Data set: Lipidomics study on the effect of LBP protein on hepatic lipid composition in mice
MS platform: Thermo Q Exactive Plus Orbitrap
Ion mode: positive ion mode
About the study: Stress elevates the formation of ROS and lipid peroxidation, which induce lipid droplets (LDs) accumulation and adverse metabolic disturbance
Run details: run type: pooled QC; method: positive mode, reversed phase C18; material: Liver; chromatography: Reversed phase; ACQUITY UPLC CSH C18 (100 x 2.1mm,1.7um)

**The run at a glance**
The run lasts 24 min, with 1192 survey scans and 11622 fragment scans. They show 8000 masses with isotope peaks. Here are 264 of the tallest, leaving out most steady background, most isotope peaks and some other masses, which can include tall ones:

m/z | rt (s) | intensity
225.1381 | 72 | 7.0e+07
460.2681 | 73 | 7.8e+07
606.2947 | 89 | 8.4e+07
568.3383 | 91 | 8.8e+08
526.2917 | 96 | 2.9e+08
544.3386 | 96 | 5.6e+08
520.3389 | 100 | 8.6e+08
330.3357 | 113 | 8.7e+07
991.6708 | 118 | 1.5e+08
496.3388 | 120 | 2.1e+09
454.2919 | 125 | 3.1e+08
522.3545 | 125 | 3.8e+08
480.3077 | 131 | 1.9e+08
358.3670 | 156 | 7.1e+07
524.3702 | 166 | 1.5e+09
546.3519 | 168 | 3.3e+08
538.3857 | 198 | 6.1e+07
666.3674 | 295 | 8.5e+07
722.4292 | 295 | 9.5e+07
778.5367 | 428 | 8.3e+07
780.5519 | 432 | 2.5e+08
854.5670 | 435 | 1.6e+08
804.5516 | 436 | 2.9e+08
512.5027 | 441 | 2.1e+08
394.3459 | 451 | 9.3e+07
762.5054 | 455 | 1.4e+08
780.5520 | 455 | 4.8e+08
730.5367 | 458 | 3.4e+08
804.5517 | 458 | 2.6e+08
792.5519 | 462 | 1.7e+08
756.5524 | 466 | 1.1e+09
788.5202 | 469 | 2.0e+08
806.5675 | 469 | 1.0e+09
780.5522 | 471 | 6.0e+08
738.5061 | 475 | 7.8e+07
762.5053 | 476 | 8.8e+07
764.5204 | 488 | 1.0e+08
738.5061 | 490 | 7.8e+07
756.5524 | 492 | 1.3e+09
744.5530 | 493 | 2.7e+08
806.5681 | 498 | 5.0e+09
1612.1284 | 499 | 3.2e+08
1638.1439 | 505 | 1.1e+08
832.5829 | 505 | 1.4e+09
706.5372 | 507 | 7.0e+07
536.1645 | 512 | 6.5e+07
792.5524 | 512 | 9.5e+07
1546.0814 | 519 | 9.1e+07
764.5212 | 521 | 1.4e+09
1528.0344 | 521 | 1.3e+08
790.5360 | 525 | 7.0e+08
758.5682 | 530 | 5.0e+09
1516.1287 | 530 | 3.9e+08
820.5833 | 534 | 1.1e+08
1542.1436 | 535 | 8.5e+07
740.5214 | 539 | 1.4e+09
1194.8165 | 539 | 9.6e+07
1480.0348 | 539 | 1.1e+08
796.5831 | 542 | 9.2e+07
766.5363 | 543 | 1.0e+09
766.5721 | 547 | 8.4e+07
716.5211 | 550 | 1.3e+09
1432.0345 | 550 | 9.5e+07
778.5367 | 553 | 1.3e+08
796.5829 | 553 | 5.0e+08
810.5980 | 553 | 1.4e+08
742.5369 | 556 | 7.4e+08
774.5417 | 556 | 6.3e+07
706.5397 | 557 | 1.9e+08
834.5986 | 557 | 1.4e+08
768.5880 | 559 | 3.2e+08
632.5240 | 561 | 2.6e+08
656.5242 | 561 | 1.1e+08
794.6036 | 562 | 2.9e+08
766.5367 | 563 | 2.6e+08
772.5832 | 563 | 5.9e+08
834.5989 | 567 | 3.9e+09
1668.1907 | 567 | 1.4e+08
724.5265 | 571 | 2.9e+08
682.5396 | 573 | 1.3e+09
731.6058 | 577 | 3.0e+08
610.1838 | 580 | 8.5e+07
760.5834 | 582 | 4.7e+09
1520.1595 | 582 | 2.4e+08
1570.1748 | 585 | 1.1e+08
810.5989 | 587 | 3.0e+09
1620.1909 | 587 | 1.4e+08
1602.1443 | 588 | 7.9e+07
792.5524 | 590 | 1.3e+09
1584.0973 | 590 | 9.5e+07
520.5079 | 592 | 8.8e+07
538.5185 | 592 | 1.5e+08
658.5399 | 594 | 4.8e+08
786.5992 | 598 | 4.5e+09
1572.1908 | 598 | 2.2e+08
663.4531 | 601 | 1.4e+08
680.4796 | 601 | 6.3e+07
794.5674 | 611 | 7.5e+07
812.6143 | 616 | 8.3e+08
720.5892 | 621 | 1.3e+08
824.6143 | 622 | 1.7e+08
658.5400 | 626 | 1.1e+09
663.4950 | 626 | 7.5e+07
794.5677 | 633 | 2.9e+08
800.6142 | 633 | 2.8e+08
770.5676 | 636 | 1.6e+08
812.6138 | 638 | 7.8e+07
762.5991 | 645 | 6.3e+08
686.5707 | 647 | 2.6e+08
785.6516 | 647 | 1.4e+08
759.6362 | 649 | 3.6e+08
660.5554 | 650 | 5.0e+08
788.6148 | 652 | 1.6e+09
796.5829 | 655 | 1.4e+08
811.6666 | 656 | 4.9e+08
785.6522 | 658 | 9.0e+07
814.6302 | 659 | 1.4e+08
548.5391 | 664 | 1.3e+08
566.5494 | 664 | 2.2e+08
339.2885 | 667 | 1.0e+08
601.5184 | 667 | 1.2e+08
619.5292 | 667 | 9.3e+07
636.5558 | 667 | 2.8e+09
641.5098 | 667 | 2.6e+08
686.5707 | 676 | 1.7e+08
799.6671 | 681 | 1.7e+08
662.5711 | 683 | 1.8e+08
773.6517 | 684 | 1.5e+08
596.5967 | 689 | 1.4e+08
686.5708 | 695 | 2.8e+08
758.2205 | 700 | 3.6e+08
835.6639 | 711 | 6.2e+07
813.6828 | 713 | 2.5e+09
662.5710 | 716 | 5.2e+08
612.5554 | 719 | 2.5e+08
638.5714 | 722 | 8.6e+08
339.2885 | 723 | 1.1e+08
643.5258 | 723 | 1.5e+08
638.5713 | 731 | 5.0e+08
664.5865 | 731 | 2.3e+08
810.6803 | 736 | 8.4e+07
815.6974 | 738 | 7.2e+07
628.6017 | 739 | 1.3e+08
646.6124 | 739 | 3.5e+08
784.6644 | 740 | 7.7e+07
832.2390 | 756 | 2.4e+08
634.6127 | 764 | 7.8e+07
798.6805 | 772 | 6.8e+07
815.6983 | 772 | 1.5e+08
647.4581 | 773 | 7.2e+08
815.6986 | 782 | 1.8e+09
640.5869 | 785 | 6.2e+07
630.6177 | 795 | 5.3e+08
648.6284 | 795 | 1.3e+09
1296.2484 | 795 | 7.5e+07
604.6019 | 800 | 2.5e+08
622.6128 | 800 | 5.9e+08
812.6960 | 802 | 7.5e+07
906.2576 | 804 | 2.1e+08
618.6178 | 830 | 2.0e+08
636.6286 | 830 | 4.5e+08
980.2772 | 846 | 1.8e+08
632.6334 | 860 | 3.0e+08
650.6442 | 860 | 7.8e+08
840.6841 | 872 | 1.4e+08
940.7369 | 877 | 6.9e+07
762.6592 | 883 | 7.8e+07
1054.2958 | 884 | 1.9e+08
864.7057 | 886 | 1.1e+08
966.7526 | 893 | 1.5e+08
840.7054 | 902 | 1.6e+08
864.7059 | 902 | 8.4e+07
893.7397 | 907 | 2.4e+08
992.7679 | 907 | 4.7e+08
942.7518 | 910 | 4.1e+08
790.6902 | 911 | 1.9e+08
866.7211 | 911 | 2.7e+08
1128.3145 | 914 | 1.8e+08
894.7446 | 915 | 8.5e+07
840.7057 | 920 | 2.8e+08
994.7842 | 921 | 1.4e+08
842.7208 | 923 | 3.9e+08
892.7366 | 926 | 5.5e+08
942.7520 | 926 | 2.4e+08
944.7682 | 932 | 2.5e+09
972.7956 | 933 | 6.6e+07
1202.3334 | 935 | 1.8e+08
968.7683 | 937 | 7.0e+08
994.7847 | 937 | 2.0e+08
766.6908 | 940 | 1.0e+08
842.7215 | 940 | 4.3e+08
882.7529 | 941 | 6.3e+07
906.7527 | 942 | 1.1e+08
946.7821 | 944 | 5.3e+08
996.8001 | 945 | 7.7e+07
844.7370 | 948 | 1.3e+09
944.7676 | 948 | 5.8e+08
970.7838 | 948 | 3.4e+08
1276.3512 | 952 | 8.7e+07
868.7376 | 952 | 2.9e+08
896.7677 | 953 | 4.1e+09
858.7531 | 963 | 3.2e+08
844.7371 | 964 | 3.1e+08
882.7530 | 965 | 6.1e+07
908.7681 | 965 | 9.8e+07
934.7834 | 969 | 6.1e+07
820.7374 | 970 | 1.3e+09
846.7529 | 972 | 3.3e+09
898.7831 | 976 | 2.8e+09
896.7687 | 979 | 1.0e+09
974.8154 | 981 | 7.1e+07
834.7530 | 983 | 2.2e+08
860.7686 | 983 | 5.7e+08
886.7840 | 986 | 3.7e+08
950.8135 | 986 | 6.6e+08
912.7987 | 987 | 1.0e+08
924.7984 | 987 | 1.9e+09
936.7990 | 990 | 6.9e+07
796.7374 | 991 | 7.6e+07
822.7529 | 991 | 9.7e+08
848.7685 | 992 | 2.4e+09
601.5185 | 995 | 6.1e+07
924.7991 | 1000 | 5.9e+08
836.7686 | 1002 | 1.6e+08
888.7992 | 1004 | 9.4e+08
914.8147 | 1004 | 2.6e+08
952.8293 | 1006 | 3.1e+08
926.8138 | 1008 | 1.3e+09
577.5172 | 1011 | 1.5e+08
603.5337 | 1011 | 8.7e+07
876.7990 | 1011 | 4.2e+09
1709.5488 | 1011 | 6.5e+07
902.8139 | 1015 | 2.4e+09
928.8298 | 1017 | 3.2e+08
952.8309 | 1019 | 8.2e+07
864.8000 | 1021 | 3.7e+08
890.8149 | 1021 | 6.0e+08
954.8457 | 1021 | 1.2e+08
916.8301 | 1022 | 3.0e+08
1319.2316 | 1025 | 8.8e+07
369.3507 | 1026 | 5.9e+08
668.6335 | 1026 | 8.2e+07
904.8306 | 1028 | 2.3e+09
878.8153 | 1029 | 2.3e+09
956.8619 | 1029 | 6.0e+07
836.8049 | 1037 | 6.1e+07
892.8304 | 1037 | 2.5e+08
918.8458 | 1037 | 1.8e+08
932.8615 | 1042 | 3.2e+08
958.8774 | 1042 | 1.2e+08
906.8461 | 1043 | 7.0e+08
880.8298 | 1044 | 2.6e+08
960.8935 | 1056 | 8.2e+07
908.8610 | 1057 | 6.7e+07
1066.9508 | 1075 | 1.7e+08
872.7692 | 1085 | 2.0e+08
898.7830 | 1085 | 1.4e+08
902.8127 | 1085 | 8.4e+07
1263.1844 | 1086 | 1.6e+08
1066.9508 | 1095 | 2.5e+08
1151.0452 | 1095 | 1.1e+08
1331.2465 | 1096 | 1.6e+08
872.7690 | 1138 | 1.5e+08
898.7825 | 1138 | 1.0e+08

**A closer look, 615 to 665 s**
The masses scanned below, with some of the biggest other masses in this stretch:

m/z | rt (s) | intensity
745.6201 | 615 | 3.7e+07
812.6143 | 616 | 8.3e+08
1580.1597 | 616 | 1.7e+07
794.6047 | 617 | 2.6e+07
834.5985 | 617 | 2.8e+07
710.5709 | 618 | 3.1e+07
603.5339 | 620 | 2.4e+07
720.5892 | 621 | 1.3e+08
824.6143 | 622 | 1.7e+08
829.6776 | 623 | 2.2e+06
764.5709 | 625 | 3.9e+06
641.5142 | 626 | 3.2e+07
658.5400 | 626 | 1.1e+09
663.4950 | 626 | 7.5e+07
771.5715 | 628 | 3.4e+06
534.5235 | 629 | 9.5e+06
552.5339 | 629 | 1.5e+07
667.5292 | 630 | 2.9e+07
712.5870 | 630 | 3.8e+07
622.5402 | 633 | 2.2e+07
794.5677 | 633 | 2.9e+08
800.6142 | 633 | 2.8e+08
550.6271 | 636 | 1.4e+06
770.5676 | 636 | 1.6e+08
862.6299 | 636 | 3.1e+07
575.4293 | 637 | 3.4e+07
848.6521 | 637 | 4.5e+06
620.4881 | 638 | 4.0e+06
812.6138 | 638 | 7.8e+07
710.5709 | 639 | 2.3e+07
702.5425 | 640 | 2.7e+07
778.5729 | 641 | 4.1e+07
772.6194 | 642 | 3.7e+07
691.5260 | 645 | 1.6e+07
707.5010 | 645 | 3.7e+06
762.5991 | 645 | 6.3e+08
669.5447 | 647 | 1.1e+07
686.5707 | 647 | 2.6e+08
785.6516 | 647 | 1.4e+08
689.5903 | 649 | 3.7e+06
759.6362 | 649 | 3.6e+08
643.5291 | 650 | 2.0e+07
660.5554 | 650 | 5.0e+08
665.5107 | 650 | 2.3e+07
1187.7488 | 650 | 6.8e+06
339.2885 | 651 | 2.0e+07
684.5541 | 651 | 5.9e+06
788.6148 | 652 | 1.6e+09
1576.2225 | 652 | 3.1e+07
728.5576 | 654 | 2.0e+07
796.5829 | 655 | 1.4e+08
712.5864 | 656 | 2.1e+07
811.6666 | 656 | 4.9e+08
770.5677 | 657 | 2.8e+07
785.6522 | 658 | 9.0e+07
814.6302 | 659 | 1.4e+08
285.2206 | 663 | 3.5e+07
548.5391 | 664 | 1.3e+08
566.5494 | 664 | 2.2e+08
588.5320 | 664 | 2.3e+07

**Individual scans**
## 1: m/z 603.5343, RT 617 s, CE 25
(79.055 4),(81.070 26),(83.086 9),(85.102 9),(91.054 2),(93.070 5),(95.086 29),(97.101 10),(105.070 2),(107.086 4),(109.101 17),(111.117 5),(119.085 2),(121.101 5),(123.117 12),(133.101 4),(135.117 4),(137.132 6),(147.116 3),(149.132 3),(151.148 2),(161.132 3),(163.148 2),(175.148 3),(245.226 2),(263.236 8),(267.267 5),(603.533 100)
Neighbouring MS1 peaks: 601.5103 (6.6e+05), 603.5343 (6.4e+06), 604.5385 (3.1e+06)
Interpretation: Likely formula C39H72O5 ([M+H-H2O]+, ion C39H71O4+).

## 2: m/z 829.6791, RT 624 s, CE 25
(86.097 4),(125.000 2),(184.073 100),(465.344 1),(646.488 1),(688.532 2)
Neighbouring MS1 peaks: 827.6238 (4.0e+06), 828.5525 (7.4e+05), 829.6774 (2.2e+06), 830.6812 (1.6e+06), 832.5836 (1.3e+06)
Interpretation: Tentative composition C47H94N2O7P+.

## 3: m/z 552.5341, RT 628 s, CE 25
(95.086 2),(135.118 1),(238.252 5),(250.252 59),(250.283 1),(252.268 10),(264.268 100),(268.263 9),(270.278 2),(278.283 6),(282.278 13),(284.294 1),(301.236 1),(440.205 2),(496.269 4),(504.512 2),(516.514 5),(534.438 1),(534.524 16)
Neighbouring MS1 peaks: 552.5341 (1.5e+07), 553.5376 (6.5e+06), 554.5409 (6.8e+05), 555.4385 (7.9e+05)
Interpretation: ceramide; Cer 35:1;O2; C35H69NO3; [M+H]+. Sum composition; the individual chains are not resolved.

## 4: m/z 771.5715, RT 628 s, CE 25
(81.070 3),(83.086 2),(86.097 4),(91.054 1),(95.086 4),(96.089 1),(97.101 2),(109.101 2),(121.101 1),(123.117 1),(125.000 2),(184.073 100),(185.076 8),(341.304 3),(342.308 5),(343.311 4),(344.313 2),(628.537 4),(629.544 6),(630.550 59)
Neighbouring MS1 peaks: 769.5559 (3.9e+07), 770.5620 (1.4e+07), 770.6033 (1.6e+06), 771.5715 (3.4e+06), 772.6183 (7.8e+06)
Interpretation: The ion is C43H81NO8P+. Likely class: Glycerophospholipids. The selected precursor is its M+1 isotope peak.

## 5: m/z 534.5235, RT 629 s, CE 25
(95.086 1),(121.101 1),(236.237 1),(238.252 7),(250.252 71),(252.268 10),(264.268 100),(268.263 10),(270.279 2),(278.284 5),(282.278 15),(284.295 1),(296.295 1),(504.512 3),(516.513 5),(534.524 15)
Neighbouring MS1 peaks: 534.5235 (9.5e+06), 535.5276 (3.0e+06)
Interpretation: Comes out with scan 3, and the two masses fit one molecule, C35H69NO3, as [M+H]+ there and [M+H-H2O]+ here. So this ion is probably C35H68NO2+.

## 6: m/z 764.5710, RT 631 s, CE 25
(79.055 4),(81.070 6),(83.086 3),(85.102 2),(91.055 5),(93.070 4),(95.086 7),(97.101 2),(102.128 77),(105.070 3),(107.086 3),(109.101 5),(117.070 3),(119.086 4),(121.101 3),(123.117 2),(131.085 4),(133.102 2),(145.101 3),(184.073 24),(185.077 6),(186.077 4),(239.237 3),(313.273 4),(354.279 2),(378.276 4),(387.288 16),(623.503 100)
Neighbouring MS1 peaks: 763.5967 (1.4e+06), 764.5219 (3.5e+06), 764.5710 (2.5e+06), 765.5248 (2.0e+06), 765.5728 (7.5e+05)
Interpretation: Low-mass fragments fit 102.128 C6H16N+, 95.086 C7H11+, 91.055 C7H7+, 81.070 C6H9+. Formula: undetermined. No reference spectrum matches. The spectrum may be mixed.

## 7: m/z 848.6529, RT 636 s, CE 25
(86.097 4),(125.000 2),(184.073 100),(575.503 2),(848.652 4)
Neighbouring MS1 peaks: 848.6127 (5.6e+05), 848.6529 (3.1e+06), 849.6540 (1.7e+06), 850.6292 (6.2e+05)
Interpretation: Likely formula C50H90NO7P ([M+H]+, ion C50H91NO7P+). Likely class: Glycerophospholipids.

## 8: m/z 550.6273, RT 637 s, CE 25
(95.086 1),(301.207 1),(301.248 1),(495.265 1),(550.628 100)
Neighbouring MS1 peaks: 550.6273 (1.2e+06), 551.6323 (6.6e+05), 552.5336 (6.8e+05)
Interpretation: Tentative composition C38H80N+.

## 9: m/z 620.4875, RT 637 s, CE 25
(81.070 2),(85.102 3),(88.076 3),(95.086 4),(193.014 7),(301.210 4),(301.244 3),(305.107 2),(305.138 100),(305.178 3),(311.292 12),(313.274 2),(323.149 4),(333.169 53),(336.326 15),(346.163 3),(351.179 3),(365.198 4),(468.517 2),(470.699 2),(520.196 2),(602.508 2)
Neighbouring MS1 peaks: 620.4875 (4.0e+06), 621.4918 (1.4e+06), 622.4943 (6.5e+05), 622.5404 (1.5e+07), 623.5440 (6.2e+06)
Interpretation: Tentatively 1-O,2-O-didecyl 4-O-octyl benzene-1,2,4-tricarboxylate, CCCCCCCCCCOC(=O)c1ccc(C(=O)OCCCCCCCC)cc1C(=O)OCCCCCCCCCC or a related isomer (C37H62O6, [M+NH4]+). Likely class: Benzene and substituted derivatives.
Structure candidates for C37H62O6 [M+NH4]+, most likely first:
  0.19 1-O,2-O-didecyl 4-O-octyl benzene-1,2,4-tricarboxylate, CCCCCCCCCCOC(=O)c1ccc(C(=O)OCCCCCCCC)cc1C(=O)OCCCCCCCCCC
  0.06 1-O,4-O-didecyl 2-O-octyl benzene-1,2,4-tricarboxylate, CCCCCCCCCCOC(=O)c1ccc(C(=O)OCCCCCCCCCC)c(C(=O)OCCCCCCCC)c1
  0.03 2-O,4-O-didecyl 1-O-octyl benzene-1,2,4-tricarboxylate, CCCCCCCCCCOC(=O)c1ccc(C(=O)OCCCCCCCC)c(C(=O)OCCCCCCCCCC)c1
  0.72 something else

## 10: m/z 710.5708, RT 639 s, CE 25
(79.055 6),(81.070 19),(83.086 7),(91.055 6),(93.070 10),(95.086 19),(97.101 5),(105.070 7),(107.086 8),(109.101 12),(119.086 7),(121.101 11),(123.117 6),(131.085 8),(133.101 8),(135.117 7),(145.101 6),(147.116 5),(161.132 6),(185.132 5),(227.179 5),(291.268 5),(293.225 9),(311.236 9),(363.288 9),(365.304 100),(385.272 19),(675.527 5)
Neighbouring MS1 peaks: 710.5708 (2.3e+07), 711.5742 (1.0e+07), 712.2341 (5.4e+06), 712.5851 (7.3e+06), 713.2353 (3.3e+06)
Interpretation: Likely formula C45H72O5 ([M+NH4]+, ion C45H76NO5+). Likely class: Glycerolipids.

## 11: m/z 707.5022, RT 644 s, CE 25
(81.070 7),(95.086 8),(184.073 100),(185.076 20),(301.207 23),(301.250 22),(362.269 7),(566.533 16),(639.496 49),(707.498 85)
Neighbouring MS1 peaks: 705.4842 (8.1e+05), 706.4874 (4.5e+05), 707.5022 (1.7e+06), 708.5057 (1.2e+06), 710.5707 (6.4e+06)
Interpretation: Low-mass fragments fit 95.086 C7H11+, 81.070 C6H9+. Formula: undetermined. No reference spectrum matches.

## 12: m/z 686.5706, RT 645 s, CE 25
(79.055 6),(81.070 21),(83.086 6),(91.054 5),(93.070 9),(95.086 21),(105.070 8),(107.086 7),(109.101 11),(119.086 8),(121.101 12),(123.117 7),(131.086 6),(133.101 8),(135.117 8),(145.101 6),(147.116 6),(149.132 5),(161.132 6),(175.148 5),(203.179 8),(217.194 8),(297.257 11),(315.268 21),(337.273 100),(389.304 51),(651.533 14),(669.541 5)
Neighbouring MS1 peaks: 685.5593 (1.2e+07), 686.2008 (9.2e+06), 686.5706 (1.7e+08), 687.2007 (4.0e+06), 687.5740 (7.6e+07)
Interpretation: Fragments are those of a diacylglycerol. Mass fits DG 18:2_22:4, C43H72O5, as [M+NH4]+.

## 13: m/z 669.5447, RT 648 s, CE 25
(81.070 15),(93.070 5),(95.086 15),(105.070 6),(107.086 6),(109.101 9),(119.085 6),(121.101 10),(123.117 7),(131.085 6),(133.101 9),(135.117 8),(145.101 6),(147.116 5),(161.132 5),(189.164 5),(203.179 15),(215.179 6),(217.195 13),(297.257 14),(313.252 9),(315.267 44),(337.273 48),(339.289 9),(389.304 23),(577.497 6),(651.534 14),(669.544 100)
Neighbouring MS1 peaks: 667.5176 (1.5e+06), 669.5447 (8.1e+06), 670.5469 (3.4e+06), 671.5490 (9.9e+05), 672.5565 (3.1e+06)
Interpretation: Appears at about the same time as scan 12, and the two masses fit one molecule, C43H72O5, as [M+NH4]+ there and [M+H]+ here. So this ion is probably C43H73O5+.

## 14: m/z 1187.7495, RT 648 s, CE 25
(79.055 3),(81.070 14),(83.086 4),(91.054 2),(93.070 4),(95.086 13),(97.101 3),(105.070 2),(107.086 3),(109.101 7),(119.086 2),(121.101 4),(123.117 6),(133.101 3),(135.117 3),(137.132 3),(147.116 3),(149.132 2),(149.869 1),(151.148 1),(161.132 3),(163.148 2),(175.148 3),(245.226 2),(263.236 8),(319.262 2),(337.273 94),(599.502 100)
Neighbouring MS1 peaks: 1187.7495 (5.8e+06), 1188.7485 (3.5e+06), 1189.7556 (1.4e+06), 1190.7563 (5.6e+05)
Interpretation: Tentative composition C63H113O16P2+.

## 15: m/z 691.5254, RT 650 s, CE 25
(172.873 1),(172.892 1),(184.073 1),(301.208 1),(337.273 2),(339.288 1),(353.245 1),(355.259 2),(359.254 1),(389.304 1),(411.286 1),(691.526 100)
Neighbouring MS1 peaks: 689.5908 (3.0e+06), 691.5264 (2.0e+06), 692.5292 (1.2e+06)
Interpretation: Comes out with scan 12, and together they fit one molecule, C43H72O5, as [M+NH4]+ there and [M+Na]+ here. That would make the ion C43H72NaO5+.

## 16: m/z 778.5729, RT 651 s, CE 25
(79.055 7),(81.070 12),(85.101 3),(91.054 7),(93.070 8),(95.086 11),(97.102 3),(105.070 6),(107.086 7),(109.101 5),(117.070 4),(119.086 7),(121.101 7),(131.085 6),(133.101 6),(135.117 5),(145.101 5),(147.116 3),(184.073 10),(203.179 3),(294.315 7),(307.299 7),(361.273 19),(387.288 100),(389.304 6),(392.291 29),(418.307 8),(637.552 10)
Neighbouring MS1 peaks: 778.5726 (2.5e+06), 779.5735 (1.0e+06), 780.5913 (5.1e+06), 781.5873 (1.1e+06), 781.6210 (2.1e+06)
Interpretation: The ion is C45H81NO7P+.

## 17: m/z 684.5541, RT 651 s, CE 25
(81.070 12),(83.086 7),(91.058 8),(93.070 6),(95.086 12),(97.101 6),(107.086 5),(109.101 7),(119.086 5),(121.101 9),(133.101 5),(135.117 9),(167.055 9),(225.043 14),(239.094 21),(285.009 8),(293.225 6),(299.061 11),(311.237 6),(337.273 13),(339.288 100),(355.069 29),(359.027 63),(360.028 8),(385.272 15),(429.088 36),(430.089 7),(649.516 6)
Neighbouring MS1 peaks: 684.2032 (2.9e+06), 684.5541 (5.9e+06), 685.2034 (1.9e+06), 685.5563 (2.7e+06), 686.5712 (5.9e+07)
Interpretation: The ion is C43H74NO5+.

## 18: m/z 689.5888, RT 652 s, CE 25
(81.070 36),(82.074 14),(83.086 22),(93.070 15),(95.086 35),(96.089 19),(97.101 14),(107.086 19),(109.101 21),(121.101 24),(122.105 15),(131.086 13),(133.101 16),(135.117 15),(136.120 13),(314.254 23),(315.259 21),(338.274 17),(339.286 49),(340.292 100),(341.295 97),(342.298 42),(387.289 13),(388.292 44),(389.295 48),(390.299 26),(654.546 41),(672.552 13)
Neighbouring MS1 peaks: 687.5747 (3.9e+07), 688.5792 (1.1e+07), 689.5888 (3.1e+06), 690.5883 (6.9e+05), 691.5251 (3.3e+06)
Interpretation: Low-mass fragments fit 121.101 C9H13+, 109.101 C8H13+, 95.086 C7H11+, 83.086 C6H11+, 81.070 C6H9+. Formula: undetermined. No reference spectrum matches.

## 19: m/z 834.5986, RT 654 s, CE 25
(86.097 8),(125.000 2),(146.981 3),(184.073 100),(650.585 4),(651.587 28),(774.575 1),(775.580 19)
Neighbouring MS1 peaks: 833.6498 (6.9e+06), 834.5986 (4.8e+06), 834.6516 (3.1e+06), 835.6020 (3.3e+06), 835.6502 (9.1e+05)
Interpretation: Likely the lipid PC 40:6 (C48H84NO8P, [M+H]+).

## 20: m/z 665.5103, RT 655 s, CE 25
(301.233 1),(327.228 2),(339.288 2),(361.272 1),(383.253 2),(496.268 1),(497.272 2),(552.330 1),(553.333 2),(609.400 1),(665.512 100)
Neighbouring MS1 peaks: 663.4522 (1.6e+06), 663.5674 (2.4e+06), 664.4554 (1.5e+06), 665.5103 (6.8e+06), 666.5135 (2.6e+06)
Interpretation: The ion is C41H70NaO5+. This scan alone may not settle the call.

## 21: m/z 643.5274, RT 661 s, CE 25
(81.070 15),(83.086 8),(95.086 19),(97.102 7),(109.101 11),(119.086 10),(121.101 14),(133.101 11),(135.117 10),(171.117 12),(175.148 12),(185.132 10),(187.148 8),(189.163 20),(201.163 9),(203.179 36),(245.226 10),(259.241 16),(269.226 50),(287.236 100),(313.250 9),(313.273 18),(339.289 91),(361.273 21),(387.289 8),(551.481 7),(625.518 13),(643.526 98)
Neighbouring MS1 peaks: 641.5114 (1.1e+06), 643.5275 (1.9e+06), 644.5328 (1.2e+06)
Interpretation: Appears at about the same time as scan 20, and together they fit one molecule, C41H70O5, as [M+Na]+ there and [M+H]+ here. Without that clue: Neutral losses: H2O to 625.518. Low-mass fragments fit 171.117 C13H15+, 121.101 C9H13+, 109.101 C8H13+, 95.086 C7H11+, 81.070 C6H9+. Formula: undetermined. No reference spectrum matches.

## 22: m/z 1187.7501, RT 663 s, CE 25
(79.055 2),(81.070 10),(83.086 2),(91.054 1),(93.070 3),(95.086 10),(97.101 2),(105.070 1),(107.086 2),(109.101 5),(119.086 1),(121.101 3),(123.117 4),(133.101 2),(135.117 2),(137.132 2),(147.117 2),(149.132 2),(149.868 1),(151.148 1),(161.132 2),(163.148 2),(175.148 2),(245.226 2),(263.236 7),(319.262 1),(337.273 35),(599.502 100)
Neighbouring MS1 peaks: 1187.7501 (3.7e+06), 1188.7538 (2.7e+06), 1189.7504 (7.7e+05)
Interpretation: Tentative composition C63H113O16P2+. Much of the strong signal is not assigned to this ion.

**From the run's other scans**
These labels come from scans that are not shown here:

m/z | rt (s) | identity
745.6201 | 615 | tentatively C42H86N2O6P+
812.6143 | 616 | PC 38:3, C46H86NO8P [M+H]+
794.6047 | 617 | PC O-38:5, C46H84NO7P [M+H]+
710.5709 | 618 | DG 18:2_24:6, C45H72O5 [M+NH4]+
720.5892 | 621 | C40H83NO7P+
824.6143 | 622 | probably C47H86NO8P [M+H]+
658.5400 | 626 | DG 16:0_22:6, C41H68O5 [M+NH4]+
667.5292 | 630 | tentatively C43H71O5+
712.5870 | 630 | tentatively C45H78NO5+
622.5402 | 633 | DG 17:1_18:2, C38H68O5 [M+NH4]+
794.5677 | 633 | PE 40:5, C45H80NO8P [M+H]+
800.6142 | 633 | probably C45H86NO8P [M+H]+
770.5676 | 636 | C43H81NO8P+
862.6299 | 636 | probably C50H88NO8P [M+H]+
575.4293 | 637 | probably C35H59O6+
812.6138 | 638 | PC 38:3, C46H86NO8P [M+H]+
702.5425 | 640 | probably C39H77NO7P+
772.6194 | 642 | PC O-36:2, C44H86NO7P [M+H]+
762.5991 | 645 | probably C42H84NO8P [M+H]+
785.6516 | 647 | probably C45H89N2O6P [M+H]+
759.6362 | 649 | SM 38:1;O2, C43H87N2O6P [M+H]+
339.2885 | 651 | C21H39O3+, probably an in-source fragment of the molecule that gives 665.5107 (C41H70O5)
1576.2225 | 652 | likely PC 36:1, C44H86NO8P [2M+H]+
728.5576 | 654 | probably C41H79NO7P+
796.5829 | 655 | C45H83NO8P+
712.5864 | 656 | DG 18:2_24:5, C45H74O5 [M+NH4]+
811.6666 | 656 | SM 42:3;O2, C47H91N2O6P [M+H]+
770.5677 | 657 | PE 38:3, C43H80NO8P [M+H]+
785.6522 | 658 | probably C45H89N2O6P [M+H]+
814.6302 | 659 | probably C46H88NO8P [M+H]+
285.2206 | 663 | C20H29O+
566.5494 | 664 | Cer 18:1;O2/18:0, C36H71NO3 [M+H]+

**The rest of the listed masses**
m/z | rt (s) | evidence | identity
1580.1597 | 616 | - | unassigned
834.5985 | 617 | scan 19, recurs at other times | likely PC 40:6, C48H84NO8P [M+H]+ (perhaps background, or a peak's tail)
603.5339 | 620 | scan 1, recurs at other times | probably C39H72O5 [M+H-H2O]+ (perhaps background, or a peak's tail)
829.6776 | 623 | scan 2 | tentatively C47H94N2O7P+
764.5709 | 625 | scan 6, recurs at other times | unassigned (perhaps background, or a peak's tail)
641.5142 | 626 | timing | probably [M+H]+ of the molecule that gives 658.5400 (DG 16:0_22:6)
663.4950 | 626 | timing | probably [M+Na]+ of the molecule that gives 658.5400 (DG 16:0_22:6)
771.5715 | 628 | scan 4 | perhaps an isotope peak of C43H81NO8P+
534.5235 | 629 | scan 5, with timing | probably [M+H-H2O]+ of the molecule that gives 552.5339 (Cer 35:1;O2)
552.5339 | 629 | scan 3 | Cer 35:1;O2, C35H69NO3 [M+H]+
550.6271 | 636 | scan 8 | tentatively C38H80N+
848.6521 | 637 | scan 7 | probably C50H90NO7P [M+H]+
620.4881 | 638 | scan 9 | tentatively 1-O,2-O-didecyl 4-O-octyl benzene-1,2,4-tricarboxylate or an isomer, C37H62O6 [M+NH4]+
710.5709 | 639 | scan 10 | probably C45H72O5 [M+NH4]+
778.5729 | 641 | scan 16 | probably C45H81NO7P+
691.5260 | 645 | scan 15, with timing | probably [M+Na]+ of the molecule that gives 686.5707 (DG 18:2_22:4)
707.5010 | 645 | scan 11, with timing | probably [M+K]+ of the molecule that gives 686.5707 (DG 18:2_22:4)
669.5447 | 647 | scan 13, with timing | probably [M+H]+ of the molecule that gives 686.5707 (DG 18:2_22:4)
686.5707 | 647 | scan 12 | DG 18:2_22:4, C43H72O5 [M+NH4]+
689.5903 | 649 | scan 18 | unassigned
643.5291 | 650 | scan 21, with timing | probably [M+H]+ of the molecule that gives 665.5107 (C41H70O5)
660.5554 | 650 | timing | probably [M+NH4]+ of the molecule that gives 665.5107 (C41H70O5)
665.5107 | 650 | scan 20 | probably C41H70NaO5+, which with 643.5291, 660.5554 and 339.2885 fits [M+Na]+ of C41H70O5
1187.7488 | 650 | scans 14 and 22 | tentatively C63H113O16P2+
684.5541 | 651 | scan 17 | probably C43H74NO5+
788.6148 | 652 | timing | probably [M+H]+ of the molecule that gives 1576.2225 (likely PC 36:1)
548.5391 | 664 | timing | probably [M+H-H2O]+ of the molecule that gives 566.5494 (Cer 18:1;O2/18:0)
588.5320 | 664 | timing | probably [M+Na]+ of the molecule that gives 566.5494 (Cer 18:1;O2/18:0)

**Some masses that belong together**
- At 626 s, 3 masses probably come from one molecule, DG 16:0_22:6 (C41H68O5): 658.5400 [M+NH4]+, 641.5142 [M+H]+ and 663.4950 [M+Na]+.
- At 629 s, 2 masses probably come from one molecule, Cer 35:1;O2 (C35H69NO3): 552.5339 [M+H]+ and 534.5235 [M+H-H2O]+.
- At 647 s, 4 masses probably come from one molecule, DG 18:2_22:4 (C43H72O5): 686.5707 [M+NH4]+, 669.5447 [M+H]+, 691.5260 [M+Na]+ and 707.5010 [M+K]+.
- At 650 s, 4 masses probably come from one molecule, C41H70O5: 665.5107 [M+Na]+, 643.5291 [M+H]+, 660.5554 [M+NH4]+ and 339.2885 fragment.
- At 652 s, 2 masses probably come from one molecule, likely PC 36:1 (C44H86NO8P): 1576.2225 [2M+H]+ and 788.6148 [M+H]+.
- At 664 s, 3 masses probably come from one molecule, Cer 18:1;O2/18:0 (C36H71NO3): 566.5494 [M+H]+, 588.5320 [M+Na]+ and 548.5391 [M+H-H2O]+.